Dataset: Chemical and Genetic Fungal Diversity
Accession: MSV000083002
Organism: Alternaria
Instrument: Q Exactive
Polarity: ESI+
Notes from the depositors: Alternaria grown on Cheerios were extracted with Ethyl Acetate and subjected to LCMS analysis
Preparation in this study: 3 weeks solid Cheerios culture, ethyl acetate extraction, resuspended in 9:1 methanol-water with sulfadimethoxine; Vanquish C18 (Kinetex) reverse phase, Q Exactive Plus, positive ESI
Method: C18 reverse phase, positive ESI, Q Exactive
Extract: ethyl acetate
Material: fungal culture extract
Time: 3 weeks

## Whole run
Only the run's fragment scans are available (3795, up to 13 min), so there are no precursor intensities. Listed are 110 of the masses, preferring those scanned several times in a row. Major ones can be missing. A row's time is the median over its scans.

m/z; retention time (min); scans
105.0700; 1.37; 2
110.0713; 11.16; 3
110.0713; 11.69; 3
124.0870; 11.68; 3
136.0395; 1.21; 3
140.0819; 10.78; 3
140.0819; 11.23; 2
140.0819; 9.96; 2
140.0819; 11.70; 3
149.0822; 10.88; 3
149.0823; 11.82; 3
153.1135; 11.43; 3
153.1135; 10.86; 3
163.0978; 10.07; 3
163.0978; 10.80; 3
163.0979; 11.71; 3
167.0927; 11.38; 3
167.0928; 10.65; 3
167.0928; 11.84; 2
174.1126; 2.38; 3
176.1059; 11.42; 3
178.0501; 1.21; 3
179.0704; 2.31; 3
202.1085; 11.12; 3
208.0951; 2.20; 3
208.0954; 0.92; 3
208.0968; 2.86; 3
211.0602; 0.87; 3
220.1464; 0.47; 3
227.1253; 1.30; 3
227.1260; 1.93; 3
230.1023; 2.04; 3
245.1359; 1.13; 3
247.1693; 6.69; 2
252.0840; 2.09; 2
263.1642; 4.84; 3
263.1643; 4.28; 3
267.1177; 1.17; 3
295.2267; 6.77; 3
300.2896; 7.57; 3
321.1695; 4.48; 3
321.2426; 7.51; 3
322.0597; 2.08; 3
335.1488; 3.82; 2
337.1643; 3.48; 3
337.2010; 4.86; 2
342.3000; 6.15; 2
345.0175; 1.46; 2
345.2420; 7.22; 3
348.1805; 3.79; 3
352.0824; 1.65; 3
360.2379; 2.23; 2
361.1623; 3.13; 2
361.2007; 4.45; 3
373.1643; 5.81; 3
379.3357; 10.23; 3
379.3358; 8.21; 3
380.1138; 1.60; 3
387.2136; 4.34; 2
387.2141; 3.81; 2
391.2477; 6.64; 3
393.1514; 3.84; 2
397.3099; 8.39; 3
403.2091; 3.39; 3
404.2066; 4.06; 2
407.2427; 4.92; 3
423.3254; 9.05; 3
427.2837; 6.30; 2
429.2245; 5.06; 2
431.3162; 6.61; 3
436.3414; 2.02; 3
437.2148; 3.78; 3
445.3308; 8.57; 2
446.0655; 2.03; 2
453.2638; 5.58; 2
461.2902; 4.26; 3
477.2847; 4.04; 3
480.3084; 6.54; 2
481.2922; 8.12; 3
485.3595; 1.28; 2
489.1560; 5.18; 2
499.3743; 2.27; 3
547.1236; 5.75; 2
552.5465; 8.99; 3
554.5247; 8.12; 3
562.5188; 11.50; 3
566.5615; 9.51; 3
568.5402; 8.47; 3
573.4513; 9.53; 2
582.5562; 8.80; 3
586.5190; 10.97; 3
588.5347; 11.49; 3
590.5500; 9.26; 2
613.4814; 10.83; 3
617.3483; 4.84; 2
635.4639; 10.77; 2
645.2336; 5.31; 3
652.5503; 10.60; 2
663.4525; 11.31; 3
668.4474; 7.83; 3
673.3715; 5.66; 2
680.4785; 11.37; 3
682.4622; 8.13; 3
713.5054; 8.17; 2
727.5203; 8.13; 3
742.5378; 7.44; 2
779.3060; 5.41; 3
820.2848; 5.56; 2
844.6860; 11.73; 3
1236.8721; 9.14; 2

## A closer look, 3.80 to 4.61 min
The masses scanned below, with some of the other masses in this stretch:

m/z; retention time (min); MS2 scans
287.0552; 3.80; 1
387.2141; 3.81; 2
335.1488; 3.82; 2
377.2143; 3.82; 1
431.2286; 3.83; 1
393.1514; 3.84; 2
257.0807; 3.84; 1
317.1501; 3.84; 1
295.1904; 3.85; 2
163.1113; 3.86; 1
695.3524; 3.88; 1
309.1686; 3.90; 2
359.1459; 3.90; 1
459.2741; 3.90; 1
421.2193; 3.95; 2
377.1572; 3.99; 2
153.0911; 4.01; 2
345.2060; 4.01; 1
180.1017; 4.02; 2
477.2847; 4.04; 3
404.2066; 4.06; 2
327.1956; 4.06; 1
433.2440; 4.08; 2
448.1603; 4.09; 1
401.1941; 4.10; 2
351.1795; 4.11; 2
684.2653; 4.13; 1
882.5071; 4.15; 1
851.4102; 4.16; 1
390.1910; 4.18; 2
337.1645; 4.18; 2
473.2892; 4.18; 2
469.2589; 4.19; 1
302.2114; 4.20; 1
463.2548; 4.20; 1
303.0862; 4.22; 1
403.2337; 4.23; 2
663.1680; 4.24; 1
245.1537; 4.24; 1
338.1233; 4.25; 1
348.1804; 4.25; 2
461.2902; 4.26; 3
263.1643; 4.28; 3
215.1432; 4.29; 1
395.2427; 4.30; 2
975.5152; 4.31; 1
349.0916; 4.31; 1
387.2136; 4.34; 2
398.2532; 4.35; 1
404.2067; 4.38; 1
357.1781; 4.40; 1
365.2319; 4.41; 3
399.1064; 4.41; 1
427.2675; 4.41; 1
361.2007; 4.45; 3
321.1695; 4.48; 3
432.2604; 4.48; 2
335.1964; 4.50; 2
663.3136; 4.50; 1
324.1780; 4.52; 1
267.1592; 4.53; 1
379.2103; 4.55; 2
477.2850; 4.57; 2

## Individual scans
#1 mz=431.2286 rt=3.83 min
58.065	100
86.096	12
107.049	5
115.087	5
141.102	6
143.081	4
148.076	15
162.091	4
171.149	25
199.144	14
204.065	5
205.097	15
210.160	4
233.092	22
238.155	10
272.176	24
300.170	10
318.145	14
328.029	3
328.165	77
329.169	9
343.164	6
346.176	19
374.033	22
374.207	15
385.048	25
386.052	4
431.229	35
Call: Level 3: related to the [M+H]+ ion of Tentoxin, CC(C)CC1NC(=O)C(C)N(C)C(=O)CNC(=O)C(=Cc2ccccc2)N(C)C1=O, with +O (+15.9949 Da). Likely C22H30N4O5, observed as [M+H]+. The link is tentative.
Assigned peaks: 431.229: C22H31N4O5+ (precursor); 374.207: C20H28N3O4+ loss of C2H3NO; 346.176: C18H24N3O4+ loss of C4H7NO; 328.165: C18H22N3O3+; 318.145: C16H20N3O4+; 300.170: C17H22N3O2+; 272.176: C16H22N3O+; 238.155: C12H20N3O2+; 233.092: C12H13N2O3+; 210.160: C11H20N3O+; 205.097: C11H13N2O2+; 204.065: C11H10NO3+; 199.144: C10H19N2O2+; 171.149: C9H19N2O+; 162.091: C10H12NO+; 148.076: C9H10NO+; 143.081: C6H11N2O2+; 115.087: C5H11N2O+; 86.096: C5H12N+; 58.065: C3H8N+

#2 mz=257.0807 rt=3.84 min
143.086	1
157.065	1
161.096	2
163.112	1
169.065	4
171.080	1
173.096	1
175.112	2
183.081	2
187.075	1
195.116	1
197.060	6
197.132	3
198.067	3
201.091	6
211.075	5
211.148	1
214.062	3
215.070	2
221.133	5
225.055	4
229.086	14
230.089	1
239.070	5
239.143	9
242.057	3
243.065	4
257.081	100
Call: The ion is C15H13O4+. May be an in-source fragment.
Assigned peaks: 257.081: C15H13O4+ (precursor); 243.065: C14H11O4+ loss of CH2; 242.057: C14H10O4+•; 239.070: C15H11O3+ loss of H2O; 229.086: C14H13O3+ loss of CO; 225.055: C14H9O3+ loss of CH4O; 215.070: C13H11O3+ loss of C2H2O; 214.062: C13H10O3+•; 211.075: C14H11O2+ loss of CH2O2; 201.091: C13H13O2+ loss of C2O2; 198.067: C13H10O2+•; 197.060: C13H9O2+ loss of C2H4O2; 187.075: C12H11O2+ loss of C3H2O2; 183.081: C13H11O+ loss of C2H2O3; 173.096: C12H13O+ loss of C3O3; 171.080: C12H11O+ loss of C3H2O3; 169.065: C12H9O+ loss of C3H4O3; 157.065: C11H9O+; 143.086: C11H11+

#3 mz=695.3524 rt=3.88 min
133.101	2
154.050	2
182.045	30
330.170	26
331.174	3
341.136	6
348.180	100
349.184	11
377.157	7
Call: Ion formula probably C38H51N2O10+.
Assigned peaks: 377.157: C15H25N2O9+; 348.180: C19H26NO5+; 330.170: C19H24NO4+; 182.045: C8H8NO4+

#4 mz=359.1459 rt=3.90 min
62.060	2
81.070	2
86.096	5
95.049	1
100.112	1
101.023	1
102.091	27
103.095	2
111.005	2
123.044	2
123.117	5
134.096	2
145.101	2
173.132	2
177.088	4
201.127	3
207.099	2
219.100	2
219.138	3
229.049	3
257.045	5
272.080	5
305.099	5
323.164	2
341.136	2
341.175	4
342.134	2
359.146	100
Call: Low-mass fragments fit 173.132 C13H17+, 145.101 C11H13+, 134.096 C9H12N+, 123.117 C9H15+, 123.044 C7H7O2+, 102.091 C5H12NO+, 101.023 C4H5O3+, 100.112 C6H14N+, 95.049 C6H7O+, 86.096 C5H12N+, 81.070 C6H9+, 62.060 C2H8NO+. Commonly read as 86.096 (leucine or isoleucine immonium), though other structures fit.

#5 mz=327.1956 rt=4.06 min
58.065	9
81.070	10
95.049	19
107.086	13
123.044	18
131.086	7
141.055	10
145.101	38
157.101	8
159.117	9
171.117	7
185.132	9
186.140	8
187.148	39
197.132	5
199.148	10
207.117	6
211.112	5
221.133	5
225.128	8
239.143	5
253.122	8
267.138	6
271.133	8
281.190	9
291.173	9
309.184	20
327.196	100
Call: The ion is C21H27O3+.
Assigned peaks: 327.196: C21H27O3+ (precursor); 309.184: C21H25O2+ loss of H2O; 291.173: C21H23O+ loss of 2 H2O; 281.190: C20H25O+ loss of CH2O2; 271.133: C17H19O3+ loss of C4H8; 267.138: C18H19O2+ loss of C3H8O; 253.122: C17H17O2+ loss of C4H10O; 239.143: C17H19O+ loss of C4H8O2; 225.128: C16H17O+; 221.133: C17H17+; 211.112: C15H15O+; 207.117: C16H15+; 199.148: C15H19+; 197.132: C15H17+; 187.148: C14H19+; 186.140: C14H18+•; 185.132: C14H17+; 171.117: C13H15+; 159.117: C12H15+; 157.101: C12H13+; 145.101: C11H13+; 141.055: C7H9O3+; 131.086: C10H11+; 123.044: C7H7O2+; 107.086: C8H11+; 95.049: C6H7O+; 81.070: C6H9+

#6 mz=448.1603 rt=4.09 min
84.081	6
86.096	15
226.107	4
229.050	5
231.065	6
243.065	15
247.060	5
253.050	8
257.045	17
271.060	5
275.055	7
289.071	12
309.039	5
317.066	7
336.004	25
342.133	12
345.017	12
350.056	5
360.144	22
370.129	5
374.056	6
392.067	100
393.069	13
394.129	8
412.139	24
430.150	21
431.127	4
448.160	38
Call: Losses from the precursor: H2O to 430.150, 2 H2O to 412.139. Low-mass fragments fit 86.096 C5H12N+, 84.081 C5H10N+. Commonly read as 86.096 (leucine or isoleucine immonium), though other structures fit.

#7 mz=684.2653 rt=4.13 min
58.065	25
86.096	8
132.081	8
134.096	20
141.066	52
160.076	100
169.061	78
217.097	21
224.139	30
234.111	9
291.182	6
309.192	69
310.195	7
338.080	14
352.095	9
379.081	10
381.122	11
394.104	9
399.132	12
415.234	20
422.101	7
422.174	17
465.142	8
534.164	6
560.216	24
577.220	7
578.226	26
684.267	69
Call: Low-mass fragments fit 169.061 C7H9N2O3+, 141.066 C6H9N2O2+, 134.096 C9H12N+, 132.081 C9H10N+, 86.096 C5H12N+, 58.065 C3H8N+.

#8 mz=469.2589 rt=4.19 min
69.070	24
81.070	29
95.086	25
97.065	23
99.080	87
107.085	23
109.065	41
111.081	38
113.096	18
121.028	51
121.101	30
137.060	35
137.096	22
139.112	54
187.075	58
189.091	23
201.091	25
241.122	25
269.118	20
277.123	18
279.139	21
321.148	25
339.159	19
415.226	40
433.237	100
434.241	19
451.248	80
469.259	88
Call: Ion formula probably C28H37O6+.
Assigned peaks: 469.259: C28H37O6+ (precursor); 451.248: C28H35O5+ loss of H2O; 433.237: C28H33O4+ loss of 2 H2O; 415.226: C28H31O3+ loss of 3 H2O; 339.159: C21H23O4+; 321.148: C21H21O3+; 279.139: C19H19O2+; 277.123: C19H17O2+; 241.122: C16H17O2+; 201.091: C13H13O2+; 189.091: C12H13O2+; 187.075: C12H11O2+; 139.112: C9H15O+; 137.096: C9H13O+; 137.060: C8H9O2+; 121.028: C7H5O2+; 113.096: C7H13O+; 111.081: C7H11O+; 109.065: C7H9O+; 107.085: C8H11+; 99.080: C6H11O+; 97.065: C6H9O+; 95.086: C7H11+; 81.070: C6H9+; 69.070: C5H9+

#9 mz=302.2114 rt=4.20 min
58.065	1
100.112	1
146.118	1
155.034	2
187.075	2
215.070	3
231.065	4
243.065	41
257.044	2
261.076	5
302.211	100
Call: Ion formula probably C19H28NO2+. This ion alone may not settle the call.

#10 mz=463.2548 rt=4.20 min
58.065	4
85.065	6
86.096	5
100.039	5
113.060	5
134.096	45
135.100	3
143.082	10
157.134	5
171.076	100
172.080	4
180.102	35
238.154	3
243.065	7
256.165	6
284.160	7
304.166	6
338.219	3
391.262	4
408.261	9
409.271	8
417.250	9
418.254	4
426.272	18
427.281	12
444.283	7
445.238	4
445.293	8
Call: Likely formula C23H34N4O6 ([M+H]+, ion C23H35N4O6+). Likely class: Carboxylic acids and derivatives.
Assigned peaks: 417.250: C22H33N4O4+ loss of CH2O2; 304.166: C16H22N3O3+; 284.160: C13H22N3O4+; 256.165: C12H22N3O3+; 243.065: C14H11O4+; 180.102: C10H14NO2+; 171.076: C7H11N2O3+; 157.134: C8H17N2O+; 143.082: C6H11N2O2+; 134.096: C9H12N+; 113.060: C6H9O2+; 100.039: C4H6NO2+; 86.096: C5H12N+; 85.065: C5H9O+; 58.065: C3H8N+

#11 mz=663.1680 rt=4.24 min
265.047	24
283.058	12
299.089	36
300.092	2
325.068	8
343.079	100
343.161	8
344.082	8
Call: The ion is C32H32NaO14+.
Assigned peaks: 343.079: C16H16NaO7+; 325.068: C16H14NaO6+; 299.089: C15H16NaO5+; 283.058: C14H12NaO5+; 265.047: C14H10NaO4+

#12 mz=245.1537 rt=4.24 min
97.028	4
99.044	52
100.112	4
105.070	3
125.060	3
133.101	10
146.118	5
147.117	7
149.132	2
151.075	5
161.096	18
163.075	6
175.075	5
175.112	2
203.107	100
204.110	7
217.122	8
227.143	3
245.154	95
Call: The ion is C16H21O2+.
Assigned peaks: 245.154: C16H21O2+ (precursor); 217.122: C14H17O2+ loss of C2H4; 203.107: C13H15O2+ loss of C3H6; 175.075: C11H11O2+ loss of C5H10; 163.075: C10H11O2+ loss of C6H10; 161.096: C11H13O+ loss of C5H8O; 151.075: C9H11O2+ loss of C7H10; 147.117: C11H15+ loss of C5H6O2; 133.101: C10H13+; 99.044: C5H7O2+

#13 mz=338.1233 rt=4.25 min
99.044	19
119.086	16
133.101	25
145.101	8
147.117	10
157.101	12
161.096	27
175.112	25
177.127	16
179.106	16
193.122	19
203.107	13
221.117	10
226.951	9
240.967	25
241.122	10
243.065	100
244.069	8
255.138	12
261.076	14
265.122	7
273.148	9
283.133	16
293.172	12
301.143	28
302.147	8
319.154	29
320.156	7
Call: Likely formula C16H16O7 ([M+NH4]+, ion C16H20NO7+).
Assigned peaks: 261.076: C14H13O5+ loss of C2H7NO2; 243.065: C14H11O4+; 221.117: C13H17O3+; 203.107: C13H15O2+; 193.122: C12H17O2+; 179.106: C11H15O2+; 177.127: C12H17O+; 175.112: C12H15O+; 161.096: C11H13O+; 157.101: C12H13+; 147.117: C11H15+; 145.101: C11H13+; 133.101: C10H13+; 119.086: C9H11+; 99.044: C5H7O2+

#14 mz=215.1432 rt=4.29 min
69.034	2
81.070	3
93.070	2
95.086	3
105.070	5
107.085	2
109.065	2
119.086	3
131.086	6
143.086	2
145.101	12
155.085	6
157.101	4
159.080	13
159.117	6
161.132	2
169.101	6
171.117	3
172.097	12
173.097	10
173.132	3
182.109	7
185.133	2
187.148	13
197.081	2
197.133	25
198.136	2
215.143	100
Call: The ion is C15H19O+. Likely class: Prenol lipids.
Assigned peaks: 215.143: C15H19O+ (precursor); 197.133: C15H17+ loss of H2O; 187.148: C14H19+ loss of CO; 185.133: C14H17+ loss of CH2O; 182.109: C14H14+•; 173.132: C13H17+ loss of C2H2O; 173.097: C12H13O+ loss of C3H6; 171.117: C13H15+ loss of C2H4O; 169.101: C13H13+ loss of C2H6O; 161.132: C12H17+ loss of C3H2O; 159.117: C12H15+ loss of C3H4O; 159.080: C11H11O+ loss of C4H8; 157.101: C12H13+ loss of C3H6O; 155.085: C12H11+ loss of C3H8O; 145.101: C11H13+ loss of C4H6O; 143.086: C11H11+ loss of C4H8O; 131.086: C10H11+ loss of C5H8O; 119.086: C9H11+ loss of C6H8O; 109.065: C7H9O+; 107.085: C8H11+; 105.070: C8H9+; 95.086: C7H11+; 93.070: C7H9+; 81.070: C6H9+; 69.034: C4H5O+

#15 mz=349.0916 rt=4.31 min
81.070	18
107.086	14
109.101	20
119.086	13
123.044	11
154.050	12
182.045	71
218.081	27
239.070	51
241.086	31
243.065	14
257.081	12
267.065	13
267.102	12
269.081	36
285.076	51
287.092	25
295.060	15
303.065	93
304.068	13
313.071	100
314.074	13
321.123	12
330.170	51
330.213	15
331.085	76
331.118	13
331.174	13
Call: Likely formula C17H16O8 ([M+H]+, ion C17H17O8+).
Assigned peaks: 313.071: C17H13O6+ loss of 2 H2O; 295.060: C17H11O5+ loss of 3 H2O; 287.092: C16H15O5+ loss of CH2O3; 285.076: C16H13O5+ loss of CH2O2 + H2O; 269.081: C16H13O4+ loss of CH4O4; 267.065: C16H11O4+; 257.081: C15H13O4+ loss of C2H4O4; 243.065: C14H11O4+; 241.086: C15H13O3+; 239.070: C15H11O3+; 123.044: C7H7O2+; 119.086: C9H11+; 107.086: C8H11+; 81.070: C6H9+

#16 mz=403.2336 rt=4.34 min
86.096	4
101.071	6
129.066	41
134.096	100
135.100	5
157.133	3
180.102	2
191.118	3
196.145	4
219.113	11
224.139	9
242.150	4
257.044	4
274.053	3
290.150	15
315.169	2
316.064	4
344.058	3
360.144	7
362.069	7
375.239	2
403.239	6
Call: Likely formula C21H30N4O4 ([M+H]+, ion C21H31N4O4+). Likely class: Carboxylic acids and derivatives.
Assigned peaks: 403.239: C21H31N4O4+ (precursor); 290.150: C15H20N3O3+; 242.150: C11H20N3O3+; 224.139: C11H18N3O2+; 219.113: C12H15N2O2+; 196.145: C10H18N3O+; 134.096: C9H12N+; 129.066: C5H9N2O2+; 101.071: C4H9N2O+

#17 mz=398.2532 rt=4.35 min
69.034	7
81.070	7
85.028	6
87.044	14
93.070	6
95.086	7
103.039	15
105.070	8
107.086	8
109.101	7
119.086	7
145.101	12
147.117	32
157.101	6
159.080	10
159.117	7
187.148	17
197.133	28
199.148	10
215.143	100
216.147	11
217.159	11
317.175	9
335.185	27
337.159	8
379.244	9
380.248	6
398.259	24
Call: Likely formula C21H32O6 ([M+NH4]+, ion C21H36NO6+).
Assigned peaks: 335.185: C19H27O5+; 317.175: C19H25O4+; 217.159: C15H21O+; 215.143: C15H19O+; 199.148: C15H19+; 197.133: C15H17+; 187.148: C14H19+; 159.117: C12H15+; 159.080: C11H11O+; 157.101: C12H13+; 147.117: C11H15+; 145.101: C11H13+; 119.086: C9H11+; 109.101: C8H13+; 107.086: C8H11+; 105.070: C8H9+; 103.039: C4H7O3+; 95.086: C7H11+; 93.070: C7H9+; 87.044: C4H7O2+; 85.028: C4H5O2+; 81.070: C6H9+; 69.034: C4H5O+

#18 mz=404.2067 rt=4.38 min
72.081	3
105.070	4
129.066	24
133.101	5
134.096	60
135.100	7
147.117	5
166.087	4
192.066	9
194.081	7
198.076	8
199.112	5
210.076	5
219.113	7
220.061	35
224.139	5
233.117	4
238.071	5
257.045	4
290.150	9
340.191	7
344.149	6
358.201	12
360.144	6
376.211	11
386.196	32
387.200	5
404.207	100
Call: Likely formula C22H29NO6 ([M+H]+, ion C22H30NO6+).
Assigned peaks: 404.207: C22H30NO6+ (precursor); 386.196: C22H28NO5+ loss of H2O; 376.211: C21H30NO5+ loss of CO; 360.144: C19H22NO6+ loss of C3H8; 358.201: C21H28NO4+ loss of CH2O2; 344.149: C19H22NO5+ loss of C3H8O; 340.191: C21H26NO3+ loss of CH2O2 + H2O; 238.071: C11H12NO5+; 233.117: C14H17O3+; 220.061: C11H10NO4+; 210.076: C10H12NO4+; 199.112: C14H15O+; 198.076: C9H12NO4+; 194.081: C10H12NO3+; 192.066: C10H10NO3+; 166.087: C9H12NO2+; 147.117: C11H15+; 134.096: C9H12N+; 133.101: C10H13+; 105.070: C8H9+; 72.081: C4H10N+

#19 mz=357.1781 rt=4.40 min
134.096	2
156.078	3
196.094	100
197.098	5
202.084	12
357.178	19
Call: Likely formula C18H26N2O4 ([M+Na]+, ion C18H26N2NaO4+). Likely class: Carboxylic acids and derivatives.
Chance of each structure for C18H26N2O4 [M+Na]+: Simplicilliumtide H, CCC(C)C(NC(C)=O)C(=O)N(C)C(Cc1ccccc1)C(=O)O, p=0.28; CC(=O)NC(CC(C)C)C(=O)N(C)C(Cc1ccccc1)C(=O)O (in silico), p=0.10; CC(NC(=O)C(C)(C)C)C(=O)N(C)C(Cc1ccccc1)C(=O)O, p=0.06; other, p=0.56
Assigned peaks: 357.178: C18H26N2NaO4+ (precursor); 202.084: C10H13NNaO2+; 196.094: C8H15NNaO3+

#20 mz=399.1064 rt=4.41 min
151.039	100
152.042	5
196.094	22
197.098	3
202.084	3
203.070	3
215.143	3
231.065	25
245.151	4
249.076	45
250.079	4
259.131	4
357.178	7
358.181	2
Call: [M+H]+ of C21H18O8; a weak lead is Mitorubrinol, Cc1cc(O)cc(O)c1C(=O)OC1(C)C(=O)C=C2C=C(C=CCO)OC=C2C1=O or something close to it.
Chance of each structure: Mitorubrinol, Cc1cc(O)cc(O)c1C(=O)OC1(C)C(=O)C=C2C=C(C=CCO)OC=C2C1=O as [M+H]+, p=0.40; Montagnuphilone A, Cc1cc(O)cc(O)c1C(=O)OC1CC2=C(COC(C=CC(=O)O)=C2)C(=O)C1(C)O as [M+H-H2O]+, p=0.04; other, p=0.56
Assigned peaks: 249.076: C13H13O5+; 231.065: C13H11O4+; 151.039: C8H7O3+

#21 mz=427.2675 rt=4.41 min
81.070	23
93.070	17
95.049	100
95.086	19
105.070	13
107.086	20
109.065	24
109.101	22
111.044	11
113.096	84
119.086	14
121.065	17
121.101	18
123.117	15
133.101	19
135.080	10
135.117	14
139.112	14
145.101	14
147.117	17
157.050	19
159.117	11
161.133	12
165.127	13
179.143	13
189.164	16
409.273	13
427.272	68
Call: Formula candidates: C23H39O7+, score 0.36. Low-mass fragments fit 165.127 C11H17O+, 161.133 C12H17+, 159.117 C12H15+, 157.050 C7H9O4+, 147.117 C11H15+, 145.101 C11H13+, 139.112 C9H15O+, 135.117 C10H15+, 135.080 C9H11O+, 133.101 C10H13+, 123.117 C9H15+, 121.065 C8H9O+, 119.086 C9H11+, 113.096 C7H13O+, 111.044 C6H7O2+, 109.101 C8H13+, 109.065 C7H9O+, 107.086 C8H11+, 105.070 C8H9+, 95.086 C7H11+, 95.049 C6H7O+, 93.070 C7H9+, 81.070 C6H9+.

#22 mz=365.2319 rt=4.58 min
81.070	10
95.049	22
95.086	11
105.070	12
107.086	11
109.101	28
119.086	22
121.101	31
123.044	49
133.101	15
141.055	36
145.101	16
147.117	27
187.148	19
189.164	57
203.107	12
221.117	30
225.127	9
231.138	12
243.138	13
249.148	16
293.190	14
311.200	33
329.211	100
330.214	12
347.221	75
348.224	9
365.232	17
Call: Likely formula C21H32O5 ([M+H]+, ion C21H33O5+).
Assigned peaks: 365.232: C21H33O5+ (precursor); 347.221: C21H31O4+ loss of H2O; 329.211: C21H29O3+ loss of 2 H2O; 311.200: C21H27O2+ loss of 3 H2O; 293.190: C21H25O+; 249.148: C15H21O3+; 231.138: C15H19O2+; 221.117: C13H17O3+; 203.107: C13H15O2+; 189.164: C14H21+; 187.148: C14H19+; 147.117: C11H15+; 145.101: C11H13+; 141.055: C7H9O3+; 133.101: C10H13+; 123.044: C7H7O2+; 119.086: C9H11+; 109.101: C8H13+; 107.086: C8H11+; 105.070: C8H9+; 95.086: C7H11+; 95.049: C6H7O+; 81.070: C6H9+

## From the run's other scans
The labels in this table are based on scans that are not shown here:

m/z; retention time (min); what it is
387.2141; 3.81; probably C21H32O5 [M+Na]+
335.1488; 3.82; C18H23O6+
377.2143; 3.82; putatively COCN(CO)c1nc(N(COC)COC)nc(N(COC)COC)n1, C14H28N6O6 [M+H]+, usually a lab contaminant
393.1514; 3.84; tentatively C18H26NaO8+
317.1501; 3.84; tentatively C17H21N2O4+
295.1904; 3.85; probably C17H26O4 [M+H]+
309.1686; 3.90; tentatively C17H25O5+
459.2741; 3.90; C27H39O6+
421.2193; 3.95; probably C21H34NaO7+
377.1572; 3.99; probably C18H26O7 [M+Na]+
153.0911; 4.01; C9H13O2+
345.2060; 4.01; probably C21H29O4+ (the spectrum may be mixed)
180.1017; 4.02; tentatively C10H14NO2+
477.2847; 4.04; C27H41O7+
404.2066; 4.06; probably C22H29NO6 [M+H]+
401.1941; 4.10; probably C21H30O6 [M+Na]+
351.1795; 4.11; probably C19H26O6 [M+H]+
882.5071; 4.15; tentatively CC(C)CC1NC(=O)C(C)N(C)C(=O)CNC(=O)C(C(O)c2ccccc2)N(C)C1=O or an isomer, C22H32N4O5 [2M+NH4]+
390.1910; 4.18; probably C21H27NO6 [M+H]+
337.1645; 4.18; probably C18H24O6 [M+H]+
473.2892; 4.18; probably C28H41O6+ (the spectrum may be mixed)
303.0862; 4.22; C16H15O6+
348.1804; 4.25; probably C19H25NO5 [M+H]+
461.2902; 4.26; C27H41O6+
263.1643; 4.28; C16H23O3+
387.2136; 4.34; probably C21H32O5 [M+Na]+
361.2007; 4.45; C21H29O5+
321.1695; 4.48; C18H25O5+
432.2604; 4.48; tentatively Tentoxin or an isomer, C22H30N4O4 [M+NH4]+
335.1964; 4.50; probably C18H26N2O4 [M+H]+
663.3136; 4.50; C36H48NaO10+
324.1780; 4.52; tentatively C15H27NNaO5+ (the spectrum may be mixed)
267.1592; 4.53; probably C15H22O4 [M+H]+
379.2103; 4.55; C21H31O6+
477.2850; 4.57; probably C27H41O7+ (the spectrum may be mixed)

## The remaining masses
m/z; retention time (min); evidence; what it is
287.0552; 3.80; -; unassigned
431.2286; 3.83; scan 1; probably C22H30N4O5 [M+H]+
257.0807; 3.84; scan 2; C15H13O4+
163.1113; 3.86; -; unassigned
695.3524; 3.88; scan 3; tentatively C38H51N2O10+
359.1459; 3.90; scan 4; unassigned
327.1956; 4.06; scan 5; C21H27O3+
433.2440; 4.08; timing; probably [M+H]+ of the molecule that gives 882.5071 (C22H32N4O5)
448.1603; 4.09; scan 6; unassigned
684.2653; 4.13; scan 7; unassigned
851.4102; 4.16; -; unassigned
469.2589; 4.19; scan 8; tentatively C28H37O6+
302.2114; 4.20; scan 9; tentatively C19H28NO2+
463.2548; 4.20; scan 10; probably C23H34N4O6 [M+H]+
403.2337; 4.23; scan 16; probably C21H30N4O4 [M+H]+
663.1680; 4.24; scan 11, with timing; probably [2M+Na]+ of the molecule that gives 338.1233 (C16H16O7)
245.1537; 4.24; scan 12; C16H21O2+
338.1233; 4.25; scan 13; probably C16H16O7 [M+NH4]+
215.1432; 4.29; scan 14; C15H19O+
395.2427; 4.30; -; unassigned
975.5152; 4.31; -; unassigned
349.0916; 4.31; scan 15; probably C17H16O8 [M+H]+
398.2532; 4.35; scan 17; probably C21H32O6 [M+NH4]+
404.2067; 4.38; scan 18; probably C22H29NO6 [M+H]+
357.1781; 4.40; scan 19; probably C18H26N2O4 [M+Na]+
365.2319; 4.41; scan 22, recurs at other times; probably C21H32O5 [M+H]+ (perhaps background, or a peak's tail)
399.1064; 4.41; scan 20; tentatively Mitorubrinol or an isomer, C21H18O8 [M+H]+
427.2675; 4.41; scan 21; unassigned

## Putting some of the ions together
- At 4.15 min, 2 masses probably come from one molecule, tentatively CC(C)CC1NC(=O)C(C)N(C)C(=O)CNC(=O)C(C(O)c2ccccc2)N(C)C1=O or an isomer (C22H32N4O5): 882.5071 [2M+NH4]+ and 433.2440 [M+H]+.
- At 4.25 min, 2 masses probably come from one molecule, C16H16O7: 338.1233 [M+NH4]+ and 663.1680 [2M+Na]+.